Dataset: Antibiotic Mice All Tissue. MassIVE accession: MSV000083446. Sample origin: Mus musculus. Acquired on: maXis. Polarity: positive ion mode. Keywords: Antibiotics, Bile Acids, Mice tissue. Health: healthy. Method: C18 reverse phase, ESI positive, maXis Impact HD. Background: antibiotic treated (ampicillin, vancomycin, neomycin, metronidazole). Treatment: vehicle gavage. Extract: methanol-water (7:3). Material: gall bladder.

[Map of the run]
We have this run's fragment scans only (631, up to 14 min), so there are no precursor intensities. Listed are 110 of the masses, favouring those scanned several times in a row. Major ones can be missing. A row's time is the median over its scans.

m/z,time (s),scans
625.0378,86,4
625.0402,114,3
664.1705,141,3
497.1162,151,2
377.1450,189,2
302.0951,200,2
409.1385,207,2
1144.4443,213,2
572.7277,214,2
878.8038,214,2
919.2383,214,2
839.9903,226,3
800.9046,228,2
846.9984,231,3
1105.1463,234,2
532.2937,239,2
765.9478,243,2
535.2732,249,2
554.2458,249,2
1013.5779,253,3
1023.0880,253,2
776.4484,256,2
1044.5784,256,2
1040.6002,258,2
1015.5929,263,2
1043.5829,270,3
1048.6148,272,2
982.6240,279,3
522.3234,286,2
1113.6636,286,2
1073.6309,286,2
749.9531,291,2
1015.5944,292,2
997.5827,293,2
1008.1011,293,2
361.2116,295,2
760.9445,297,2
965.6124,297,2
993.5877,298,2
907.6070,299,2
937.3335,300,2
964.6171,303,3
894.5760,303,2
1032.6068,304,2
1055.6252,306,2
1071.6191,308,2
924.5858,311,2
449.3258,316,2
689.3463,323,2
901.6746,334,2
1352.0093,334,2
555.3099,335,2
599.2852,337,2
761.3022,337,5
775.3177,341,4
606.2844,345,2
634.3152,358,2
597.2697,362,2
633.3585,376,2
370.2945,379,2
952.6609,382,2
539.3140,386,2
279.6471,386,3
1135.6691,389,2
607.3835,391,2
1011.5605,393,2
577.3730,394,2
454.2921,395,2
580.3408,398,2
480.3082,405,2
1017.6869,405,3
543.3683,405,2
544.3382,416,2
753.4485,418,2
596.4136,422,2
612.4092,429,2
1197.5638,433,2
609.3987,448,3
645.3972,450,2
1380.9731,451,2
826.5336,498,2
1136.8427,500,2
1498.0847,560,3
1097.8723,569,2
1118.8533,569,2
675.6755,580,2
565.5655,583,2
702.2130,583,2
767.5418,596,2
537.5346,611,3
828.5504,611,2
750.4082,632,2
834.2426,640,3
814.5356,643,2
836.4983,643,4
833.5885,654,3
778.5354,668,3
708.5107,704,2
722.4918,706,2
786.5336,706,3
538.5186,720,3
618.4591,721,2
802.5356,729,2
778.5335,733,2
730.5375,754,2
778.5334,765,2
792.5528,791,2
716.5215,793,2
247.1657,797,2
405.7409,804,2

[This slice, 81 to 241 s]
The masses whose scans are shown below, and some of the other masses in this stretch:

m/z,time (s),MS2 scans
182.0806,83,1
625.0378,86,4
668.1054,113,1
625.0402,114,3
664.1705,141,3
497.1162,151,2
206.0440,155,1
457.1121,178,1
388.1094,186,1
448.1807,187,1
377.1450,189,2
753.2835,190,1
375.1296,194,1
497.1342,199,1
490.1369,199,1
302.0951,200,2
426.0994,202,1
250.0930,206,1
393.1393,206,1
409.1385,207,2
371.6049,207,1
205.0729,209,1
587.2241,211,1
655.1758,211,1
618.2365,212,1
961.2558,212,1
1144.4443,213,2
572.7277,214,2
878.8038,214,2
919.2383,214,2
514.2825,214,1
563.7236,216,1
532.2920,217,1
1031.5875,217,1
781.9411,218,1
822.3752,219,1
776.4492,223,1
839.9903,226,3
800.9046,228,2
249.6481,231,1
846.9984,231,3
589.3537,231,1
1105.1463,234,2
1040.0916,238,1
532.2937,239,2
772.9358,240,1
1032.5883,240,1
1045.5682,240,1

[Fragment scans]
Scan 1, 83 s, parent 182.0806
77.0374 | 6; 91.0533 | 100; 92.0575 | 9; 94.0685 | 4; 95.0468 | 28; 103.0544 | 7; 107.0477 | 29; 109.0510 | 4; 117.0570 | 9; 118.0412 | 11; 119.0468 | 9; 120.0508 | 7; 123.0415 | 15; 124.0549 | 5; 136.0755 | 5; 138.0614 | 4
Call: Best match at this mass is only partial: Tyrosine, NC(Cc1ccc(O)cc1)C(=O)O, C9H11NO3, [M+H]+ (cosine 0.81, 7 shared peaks). Ranked ion formulas (unconfirmed): C9H12NO3+ 0.64. Top candidate: [M+H]+ of C9H11NO3. Assuming C9H12NO3+: peaks explained: 136.0755 C8H10NO+, 107.0477 C7H7O+, 103.0544 C8H7+, 91.0533 C7H7+, 77.0374 C6H5+. Neutral losses: C2H5NO2 to 107.0477.

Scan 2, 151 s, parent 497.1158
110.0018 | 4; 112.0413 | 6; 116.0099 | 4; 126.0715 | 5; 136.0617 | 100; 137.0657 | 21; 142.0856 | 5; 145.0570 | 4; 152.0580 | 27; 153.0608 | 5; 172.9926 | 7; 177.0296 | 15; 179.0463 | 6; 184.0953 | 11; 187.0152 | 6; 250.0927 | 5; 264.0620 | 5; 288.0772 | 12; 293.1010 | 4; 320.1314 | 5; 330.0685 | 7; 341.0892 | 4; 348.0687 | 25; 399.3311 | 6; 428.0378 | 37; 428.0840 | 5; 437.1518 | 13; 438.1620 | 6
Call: Ion formula probably C18H22N6O9P+. A better scan would help confirm this. Estimated probability 0.72.
Peak assignments: 428.0840: C16H19N3O9P+ loss of C2H3N3; 330.0685: C8H17N3O9P+; 250.0927: C10H12N5O3+; 177.0296: C6H10O4P+; 142.0856: C7H12NO2+; 136.0617: C5H6N5+
Ranked candidates for C18H21N6O9P [M+H]+: 2-Amino-3-hydroxy-4-methylbenzoyl-AMP, Cc1ccc(C(=O)OP(=O)(O)OCC2OC(n3cnc4c(N)ncnc43)C(O)C2O)c(N)c1O (28%); Cc1ncc(COP(=O)(O)OC2C(CO)OC(n3cnc4c(N)ncnc43)C2O)c(C=O)c1O (4%); not listed (68%)

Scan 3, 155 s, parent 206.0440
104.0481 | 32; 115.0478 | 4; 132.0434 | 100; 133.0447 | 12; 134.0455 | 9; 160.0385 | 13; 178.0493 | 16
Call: Neutral formula C10H7NO4 ([M+H]+); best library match xanthurenic acid, SMILES O=C(O)c1cc(O)c2cccc(O)c2n1. (Quinolines and derivatives).
Peak assignments: 178.0493: C9H8NO3+ loss of CO; 160.0385: C9H6NO2+ loss of CH2O2; 132.0434: C8H6NO+ loss of C2H2O3; 104.0481: C7H6N+

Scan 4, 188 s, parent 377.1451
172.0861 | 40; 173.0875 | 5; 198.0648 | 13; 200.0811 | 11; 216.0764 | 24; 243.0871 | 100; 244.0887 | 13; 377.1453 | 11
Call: Riboflavin, C17H20N4O6, [M+H]+, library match (level 2). SMILES Cc1cc2nc3c(=O)[nH]c(=O)nc-3n(CC(O)C(O)C(O)CO)c2cc1C.
Peak assignments: 377.1453: precursor; 243.0871: C12H11N4O2+ (piece *n1c2nc(=O)[nH]c(=O)c-2nc2cc(C)c(C)cc21); 216.0764: C11H10N3O2+; 200.0811: C11H10N3O+; 198.0648: C11H8N3O+; 172.0861: C10H10N3+

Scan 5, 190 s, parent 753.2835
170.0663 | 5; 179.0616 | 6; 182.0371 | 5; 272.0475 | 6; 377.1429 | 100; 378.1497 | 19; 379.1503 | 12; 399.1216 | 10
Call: Elutes with scan 4, and the two masses fit one molecule, C17H20N4O6, as [M+H]+ there and [2M+H]+ here. That would make the ion C34H41N8O12+.
Peak assignments: 170.0663: C5H8N5O2+

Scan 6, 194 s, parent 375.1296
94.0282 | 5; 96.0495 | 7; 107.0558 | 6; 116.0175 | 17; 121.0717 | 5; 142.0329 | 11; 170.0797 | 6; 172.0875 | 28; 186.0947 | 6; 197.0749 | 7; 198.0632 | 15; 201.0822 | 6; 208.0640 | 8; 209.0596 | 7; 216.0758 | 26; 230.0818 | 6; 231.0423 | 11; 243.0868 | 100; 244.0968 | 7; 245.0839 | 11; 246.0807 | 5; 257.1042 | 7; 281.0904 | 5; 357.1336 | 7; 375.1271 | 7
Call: Likely formula C17H18N4O6 ([M+H]+, ion C17H19N4O6+). Estimated probability 0.93.
Peak assignments: 375.1271: precursor; 281.0904: C16H13N2O3+ loss of CH6N2O3; 243.0868: C12H11N4O2+; 216.0758: C11H10N3O2+; 209.0596: C14H9O2+; 198.0632: C8H10N2O4+•; 197.0749: C5H13N2O6+; 172.0875: C12H12O+•; 170.0797: C8H12NO3+; 142.0329: C2H8NO6+; 94.0282: C5H4NO+

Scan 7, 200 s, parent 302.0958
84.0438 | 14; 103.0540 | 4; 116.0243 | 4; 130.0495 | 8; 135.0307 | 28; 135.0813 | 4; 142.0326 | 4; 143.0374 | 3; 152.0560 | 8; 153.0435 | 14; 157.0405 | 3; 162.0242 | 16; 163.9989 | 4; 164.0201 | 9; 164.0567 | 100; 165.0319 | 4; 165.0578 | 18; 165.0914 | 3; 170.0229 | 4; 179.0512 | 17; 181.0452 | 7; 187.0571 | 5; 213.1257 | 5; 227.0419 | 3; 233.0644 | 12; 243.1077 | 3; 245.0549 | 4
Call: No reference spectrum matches. Ranked ion formulas (unconfirmed): C15H16N3O2S+ 0.67. Top candidate: [M+H]+ of C15H15N3O2S. Assuming C15H16N3O2S+: peaks explained: 187.0571 C12H11S+, 179.0512 C10H11OS+, 84.0438 C4H6NO+.

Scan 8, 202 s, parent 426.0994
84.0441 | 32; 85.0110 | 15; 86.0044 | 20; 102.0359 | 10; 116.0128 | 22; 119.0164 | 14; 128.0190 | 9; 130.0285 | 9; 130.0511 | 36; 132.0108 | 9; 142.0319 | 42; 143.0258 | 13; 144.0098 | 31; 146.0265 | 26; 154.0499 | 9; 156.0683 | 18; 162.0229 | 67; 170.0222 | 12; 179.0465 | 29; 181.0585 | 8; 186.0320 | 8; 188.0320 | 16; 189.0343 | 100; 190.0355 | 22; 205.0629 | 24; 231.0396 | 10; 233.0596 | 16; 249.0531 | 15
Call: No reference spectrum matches. No formula scored well. By mass alone: 84.0441 C4H6NO+.

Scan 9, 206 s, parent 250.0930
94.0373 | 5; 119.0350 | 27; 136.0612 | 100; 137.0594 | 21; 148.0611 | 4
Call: Best formula C10H11N5O3 as [M+H]+; not identified further.
Peak assignments: 148.0611: C6H6N5+; 136.0612: C5H6N5+; 119.0350: C5H3N4+

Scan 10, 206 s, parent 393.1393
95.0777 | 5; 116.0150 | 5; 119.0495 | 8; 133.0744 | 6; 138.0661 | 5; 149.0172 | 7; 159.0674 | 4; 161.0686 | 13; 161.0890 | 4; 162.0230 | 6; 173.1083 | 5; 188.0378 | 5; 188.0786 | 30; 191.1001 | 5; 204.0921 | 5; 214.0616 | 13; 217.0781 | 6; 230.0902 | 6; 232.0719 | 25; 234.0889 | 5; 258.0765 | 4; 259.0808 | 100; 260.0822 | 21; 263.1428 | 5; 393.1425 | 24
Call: Likely formula C17H20N4O7 ([M+H]+, ion C17H21N4O7+). Estimated probability 0.90. Likely class: Pteridines and derivatives.
Peak assignments: 393.1425: precursor; 232.0719: C13H12O4+•; 214.0616: C13H10O3+•; 138.0661: C6H8N3O+; 133.0744: C8H9N2+; 119.0495: C8H7O+
Ranked candidates for C17H20N4O7 [M+H]+: Cc1cc2nc3c(=O)[nH]c(=O)nc-3n(CC(O)C(O)C(O)CO)c2cc1CO (17%); Riboflavol, Cc1cc2nc3c(=O)n(O)c(=O)nc-3n(CC(O)C(O)C(O)CO)c2cc1C (10%); Cc1cc2c(nc3c(=O)[nH]c(=O)nc-3n2CC(O)C(O)C(O)CO)c(O)c1C (in silico) (6%); Cc1cc2nc3c(=O)[nH]c(=O)nc-3n(CC(O)C(O)C(O)CO)c2c(O)c1C (in silico) (4%); not listed (63%)

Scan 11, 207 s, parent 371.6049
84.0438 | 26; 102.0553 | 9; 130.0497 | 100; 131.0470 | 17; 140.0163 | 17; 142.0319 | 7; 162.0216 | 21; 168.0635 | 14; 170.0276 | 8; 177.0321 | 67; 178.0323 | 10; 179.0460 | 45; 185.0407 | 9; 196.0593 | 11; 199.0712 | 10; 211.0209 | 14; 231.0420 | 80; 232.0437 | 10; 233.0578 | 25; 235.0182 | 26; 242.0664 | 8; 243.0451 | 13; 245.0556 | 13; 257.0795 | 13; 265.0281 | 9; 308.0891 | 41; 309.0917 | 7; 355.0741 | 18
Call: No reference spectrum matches. No formula scored well. By mass alone: 130.0497 C5H8NO3+, 84.0438 C4H6NO+.

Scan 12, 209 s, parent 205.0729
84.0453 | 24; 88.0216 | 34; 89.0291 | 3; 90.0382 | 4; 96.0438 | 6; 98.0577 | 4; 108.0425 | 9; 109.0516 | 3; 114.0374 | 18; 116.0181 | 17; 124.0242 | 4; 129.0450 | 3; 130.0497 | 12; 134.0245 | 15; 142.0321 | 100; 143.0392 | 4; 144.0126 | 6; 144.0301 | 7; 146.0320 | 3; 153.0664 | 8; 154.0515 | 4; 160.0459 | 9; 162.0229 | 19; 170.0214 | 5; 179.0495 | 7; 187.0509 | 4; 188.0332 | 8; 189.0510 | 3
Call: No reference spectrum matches. No formula scored well. By mass alone: 96.0438 C5H6NO+.

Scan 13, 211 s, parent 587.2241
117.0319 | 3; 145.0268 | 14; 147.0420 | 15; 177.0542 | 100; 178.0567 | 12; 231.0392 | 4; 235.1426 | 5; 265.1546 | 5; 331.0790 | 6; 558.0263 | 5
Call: Likely formula C29H34N2O11 ([M+H]+, ion C29H35N2O11+). Estimated probability 0.92.
Peak assignments: 331.0790: C17H15O7+; 235.1426: C13H19N2O2+; 177.0542: C10H9O3+; 145.0268: C9H5O2+

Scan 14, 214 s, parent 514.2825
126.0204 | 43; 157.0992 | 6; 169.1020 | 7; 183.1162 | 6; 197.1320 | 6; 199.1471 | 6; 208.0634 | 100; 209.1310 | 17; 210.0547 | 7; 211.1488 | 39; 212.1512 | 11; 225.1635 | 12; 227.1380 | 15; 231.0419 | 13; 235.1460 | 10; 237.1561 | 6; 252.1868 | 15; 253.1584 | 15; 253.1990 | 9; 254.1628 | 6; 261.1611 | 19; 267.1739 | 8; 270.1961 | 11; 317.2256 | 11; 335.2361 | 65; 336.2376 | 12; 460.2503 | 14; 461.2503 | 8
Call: Ion formula C26H44NO7S+; adduct and structure open. Estimated probability 1.00. Likely class: Steroids and steroid derivatives.
Peak assignments: 460.2503: C26H38NO4S+ loss of 3 H2O; 335.2361: C24H31O+; 317.2256: C24H29+; 270.1961: C19H26O+•; 267.1739: C19H23O+; 253.1584: C18H21O+; 252.1868: C19H24+•; 235.1460: C18H19+; 225.1635: C17H21+; 209.1310: C16H17+; 208.0634: C7H14NO4S+; 199.1471: C15H19+; 197.1320: C15H17+; 183.1162: C14H15+; 126.0204: C2H8NO3S+

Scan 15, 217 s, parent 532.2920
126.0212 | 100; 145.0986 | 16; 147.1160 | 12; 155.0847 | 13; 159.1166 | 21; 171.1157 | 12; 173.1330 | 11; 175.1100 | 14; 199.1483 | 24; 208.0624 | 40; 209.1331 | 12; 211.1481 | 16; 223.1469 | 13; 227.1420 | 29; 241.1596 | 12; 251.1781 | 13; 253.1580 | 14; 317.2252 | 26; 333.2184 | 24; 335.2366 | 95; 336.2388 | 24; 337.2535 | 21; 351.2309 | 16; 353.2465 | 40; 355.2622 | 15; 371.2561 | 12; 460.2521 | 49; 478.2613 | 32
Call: Likely formula C26H45NO8S ([M+H]+, ion C26H46NO8S+). Estimated probability 0.93. Likely class: Steroids and steroid derivatives.
Peak assignments: 478.2613: C26H40NO5S+ loss of 3 H2O; 371.2561: C24H35O3+; 355.2622: C24H35O2+; 353.2465: C24H33O2+; 351.2309: C24H31O2+; 337.2535: C21H37OS+; 335.2366: C24H31O+; 333.2184: C24H29O+; 317.2252: C24H29+; 253.1580: C18H21O+; 251.1781: C19H23+; 227.1420: C16H19O+; 223.1469: C17H19+; 208.0624: C7H14NO4S+; 175.1100: C12H15O+; 171.1157: C13H15+; 159.1166: C12H15+; 155.0847: C12H11+; 147.1160: C11H15+; 126.0212: C2H8NO3S+
Ranked candidates for C26H45NO8S [M+H]+: CC(CCC(=O)NCCS(=O)(=O)O)C1CCC2(O)C3C(O)CC4CC(O)CC(O)C4(C)C3CCC12C (4%); CC(CCC(=O)NCCS(=O)(=O)O)C1CCC2C3C(O)C(O)C4CC(O)CCC4(C)C3CC(O)C12C (in silico) (3%); CC(CCC(=O)NCCS(=O)(=O)O)C1C(O)CC2C3C(O)C(O)C4CC(O)CCC4(C)C3CCC21C (in silico) (3%); not listed (90%)

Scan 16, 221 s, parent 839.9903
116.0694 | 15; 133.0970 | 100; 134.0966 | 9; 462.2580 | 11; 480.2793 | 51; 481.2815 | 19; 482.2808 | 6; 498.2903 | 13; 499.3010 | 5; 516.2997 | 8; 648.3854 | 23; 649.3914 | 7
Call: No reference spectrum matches. No formula scored well. By mass alone: 133.0970 C5H13N2O2+, 116.0694 C5H10NO2+.

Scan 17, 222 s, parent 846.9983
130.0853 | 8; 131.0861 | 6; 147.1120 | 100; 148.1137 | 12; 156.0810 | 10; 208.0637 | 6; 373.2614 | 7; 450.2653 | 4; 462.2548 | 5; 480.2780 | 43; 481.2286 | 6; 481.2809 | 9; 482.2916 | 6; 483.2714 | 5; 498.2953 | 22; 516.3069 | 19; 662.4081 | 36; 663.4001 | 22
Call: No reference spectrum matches. No formula scored well. By mass alone: 147.1120 C6H15N2O2+, 130.0853 C6H12NO2+.

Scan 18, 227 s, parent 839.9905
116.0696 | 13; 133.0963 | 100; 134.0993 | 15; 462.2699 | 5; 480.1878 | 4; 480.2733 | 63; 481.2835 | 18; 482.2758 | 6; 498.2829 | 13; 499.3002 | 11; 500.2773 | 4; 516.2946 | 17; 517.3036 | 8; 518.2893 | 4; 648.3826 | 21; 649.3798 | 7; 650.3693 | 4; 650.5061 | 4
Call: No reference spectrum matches. No formula scored well. By mass alone: 133.0963 C5H13N2O2+, 116.0696 C5H10NO2+.

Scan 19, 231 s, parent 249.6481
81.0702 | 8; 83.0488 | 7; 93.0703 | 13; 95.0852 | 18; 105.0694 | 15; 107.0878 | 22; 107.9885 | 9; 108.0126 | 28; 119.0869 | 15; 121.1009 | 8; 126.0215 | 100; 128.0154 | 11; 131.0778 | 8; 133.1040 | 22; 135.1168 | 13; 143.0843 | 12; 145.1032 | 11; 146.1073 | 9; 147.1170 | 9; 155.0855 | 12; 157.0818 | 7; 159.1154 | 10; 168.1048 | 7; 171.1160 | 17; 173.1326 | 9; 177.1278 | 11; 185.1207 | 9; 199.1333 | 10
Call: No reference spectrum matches. No formula scored well.

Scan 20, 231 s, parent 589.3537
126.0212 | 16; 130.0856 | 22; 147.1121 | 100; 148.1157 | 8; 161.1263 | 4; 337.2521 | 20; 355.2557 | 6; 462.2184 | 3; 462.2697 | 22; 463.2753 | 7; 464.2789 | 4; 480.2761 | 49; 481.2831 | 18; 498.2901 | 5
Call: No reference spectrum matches. No formula scored well. By mass alone: 147.1121 C6H15N2O2+, 130.0856 C6H12NO2+.

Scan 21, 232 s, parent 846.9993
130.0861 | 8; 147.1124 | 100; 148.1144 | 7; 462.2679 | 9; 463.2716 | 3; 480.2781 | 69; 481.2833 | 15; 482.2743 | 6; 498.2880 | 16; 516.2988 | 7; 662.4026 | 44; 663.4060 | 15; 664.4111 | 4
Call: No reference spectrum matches. No formula scored well. By mass alone: 147.1124 C6H15N2O2+, 130.0861 C6H12NO2+.

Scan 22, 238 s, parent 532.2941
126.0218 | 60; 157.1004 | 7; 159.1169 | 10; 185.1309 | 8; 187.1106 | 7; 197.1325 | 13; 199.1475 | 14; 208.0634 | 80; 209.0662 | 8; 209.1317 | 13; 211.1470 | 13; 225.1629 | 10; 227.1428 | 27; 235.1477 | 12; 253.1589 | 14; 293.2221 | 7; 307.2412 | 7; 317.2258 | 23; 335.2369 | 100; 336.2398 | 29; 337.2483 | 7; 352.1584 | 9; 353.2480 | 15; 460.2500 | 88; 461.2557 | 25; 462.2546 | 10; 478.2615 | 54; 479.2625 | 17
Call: Likely formula C26H45NO8S ([M+H]+, ion C26H46NO8S+). Estimated probability 0.97. Likely class: Steroids and steroid derivatives.
Peak assignments: 478.2615: C26H40NO5S+ loss of 3 H2O; 460.2500: C26H38NO4S+; 353.2480: C21H37O2S+; 317.2258: C24H29+; 307.2412: C23H31+; 235.1477: C18H19+; 227.1428: C16H19O+; 225.1629: C17H21+; 211.1470: C16H19+; 209.1317: C16H17+; 208.0634: C7H14NO4S+; 199.1475: C15H19+; 187.1106: C13H15O+; 185.1309: C14H17+; 159.1169: C12H15+; 157.1004: C12H13+; 126.0218: C2H8NO3S+
Ranked candidates for C26H45NO8S [M+H]+: CC(CCC(=O)NCCS(=O)(=O)O)C1CCC2C3C(O)CC4C(O)C(O)CCC4(C)C3CC(O)C12C (5%); CC(CCC(=O)NCCS(=O)(=O)O)C1CCC2C3C(O)C(O)C4CC(O)CCC4(C)C3CC(O)C12C (in silico) (4%); CC(CCC(=O)NCCS(=O)(=O)O)C1CCC2(O)C3C(O)CC4CC(O)CC(O)C4(C)C3CCC12C (4%); not listed (87%)

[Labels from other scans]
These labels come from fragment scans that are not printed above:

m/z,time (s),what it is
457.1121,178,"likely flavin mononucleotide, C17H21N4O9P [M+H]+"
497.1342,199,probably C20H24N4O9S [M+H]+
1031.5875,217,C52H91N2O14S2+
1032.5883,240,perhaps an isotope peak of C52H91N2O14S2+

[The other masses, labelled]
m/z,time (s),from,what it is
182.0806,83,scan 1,unlabelled
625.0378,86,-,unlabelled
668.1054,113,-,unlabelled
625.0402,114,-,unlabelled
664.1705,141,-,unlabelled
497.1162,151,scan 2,tentatively C18H22N6O9P+
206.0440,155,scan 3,"putatively xanthurenic acid, C10H7NO4 [M+H]+"
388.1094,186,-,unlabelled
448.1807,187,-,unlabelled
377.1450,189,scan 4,"putatively Riboflavin, C17H20N4O6 [M+H]+"
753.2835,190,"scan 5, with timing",probably [2M+H]+ of the molecule that gives 377.1450 (putatively Riboflavin)
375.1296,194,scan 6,probably C17H18N4O6 [M+H]+
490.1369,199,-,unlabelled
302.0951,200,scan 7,unlabelled
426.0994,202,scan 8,unlabelled
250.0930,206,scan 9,probably C10H11N5O3 [M+H]+
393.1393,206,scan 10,probably C17H20N4O7 [M+H]+
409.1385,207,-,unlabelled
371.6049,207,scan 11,unlabelled
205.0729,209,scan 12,unlabelled
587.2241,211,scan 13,probably C29H34N2O11 [M+H]+
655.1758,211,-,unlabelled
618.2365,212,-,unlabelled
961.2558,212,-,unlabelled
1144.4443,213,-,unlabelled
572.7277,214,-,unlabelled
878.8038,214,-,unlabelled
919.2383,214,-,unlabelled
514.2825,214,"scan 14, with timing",probably [M+H-H2O]+ of the molecule that gives 532.2920 (C26H45NO8S)
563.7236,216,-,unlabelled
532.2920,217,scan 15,probably C26H45NO8S [M+H]+
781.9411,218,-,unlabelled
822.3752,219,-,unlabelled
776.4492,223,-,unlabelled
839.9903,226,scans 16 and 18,unlabelled
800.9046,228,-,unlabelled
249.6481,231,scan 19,unlabelled
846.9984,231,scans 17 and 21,unlabelled
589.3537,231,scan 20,unlabelled
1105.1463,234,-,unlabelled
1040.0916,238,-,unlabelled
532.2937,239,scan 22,probably C26H45NO8S [M+H]+
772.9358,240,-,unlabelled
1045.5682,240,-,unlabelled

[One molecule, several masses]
- At 189 s, 2 masses probably come from one molecule, putatively Riboflavin (C17H20N4O6): 377.1450 [M+H]+ and 753.2835 [2M+H]+.
- At 217 s, 2 masses probably come from one molecule, C26H45NO8S: 532.2920 [M+H]+ and 514.2825 [M+H-H2O]+.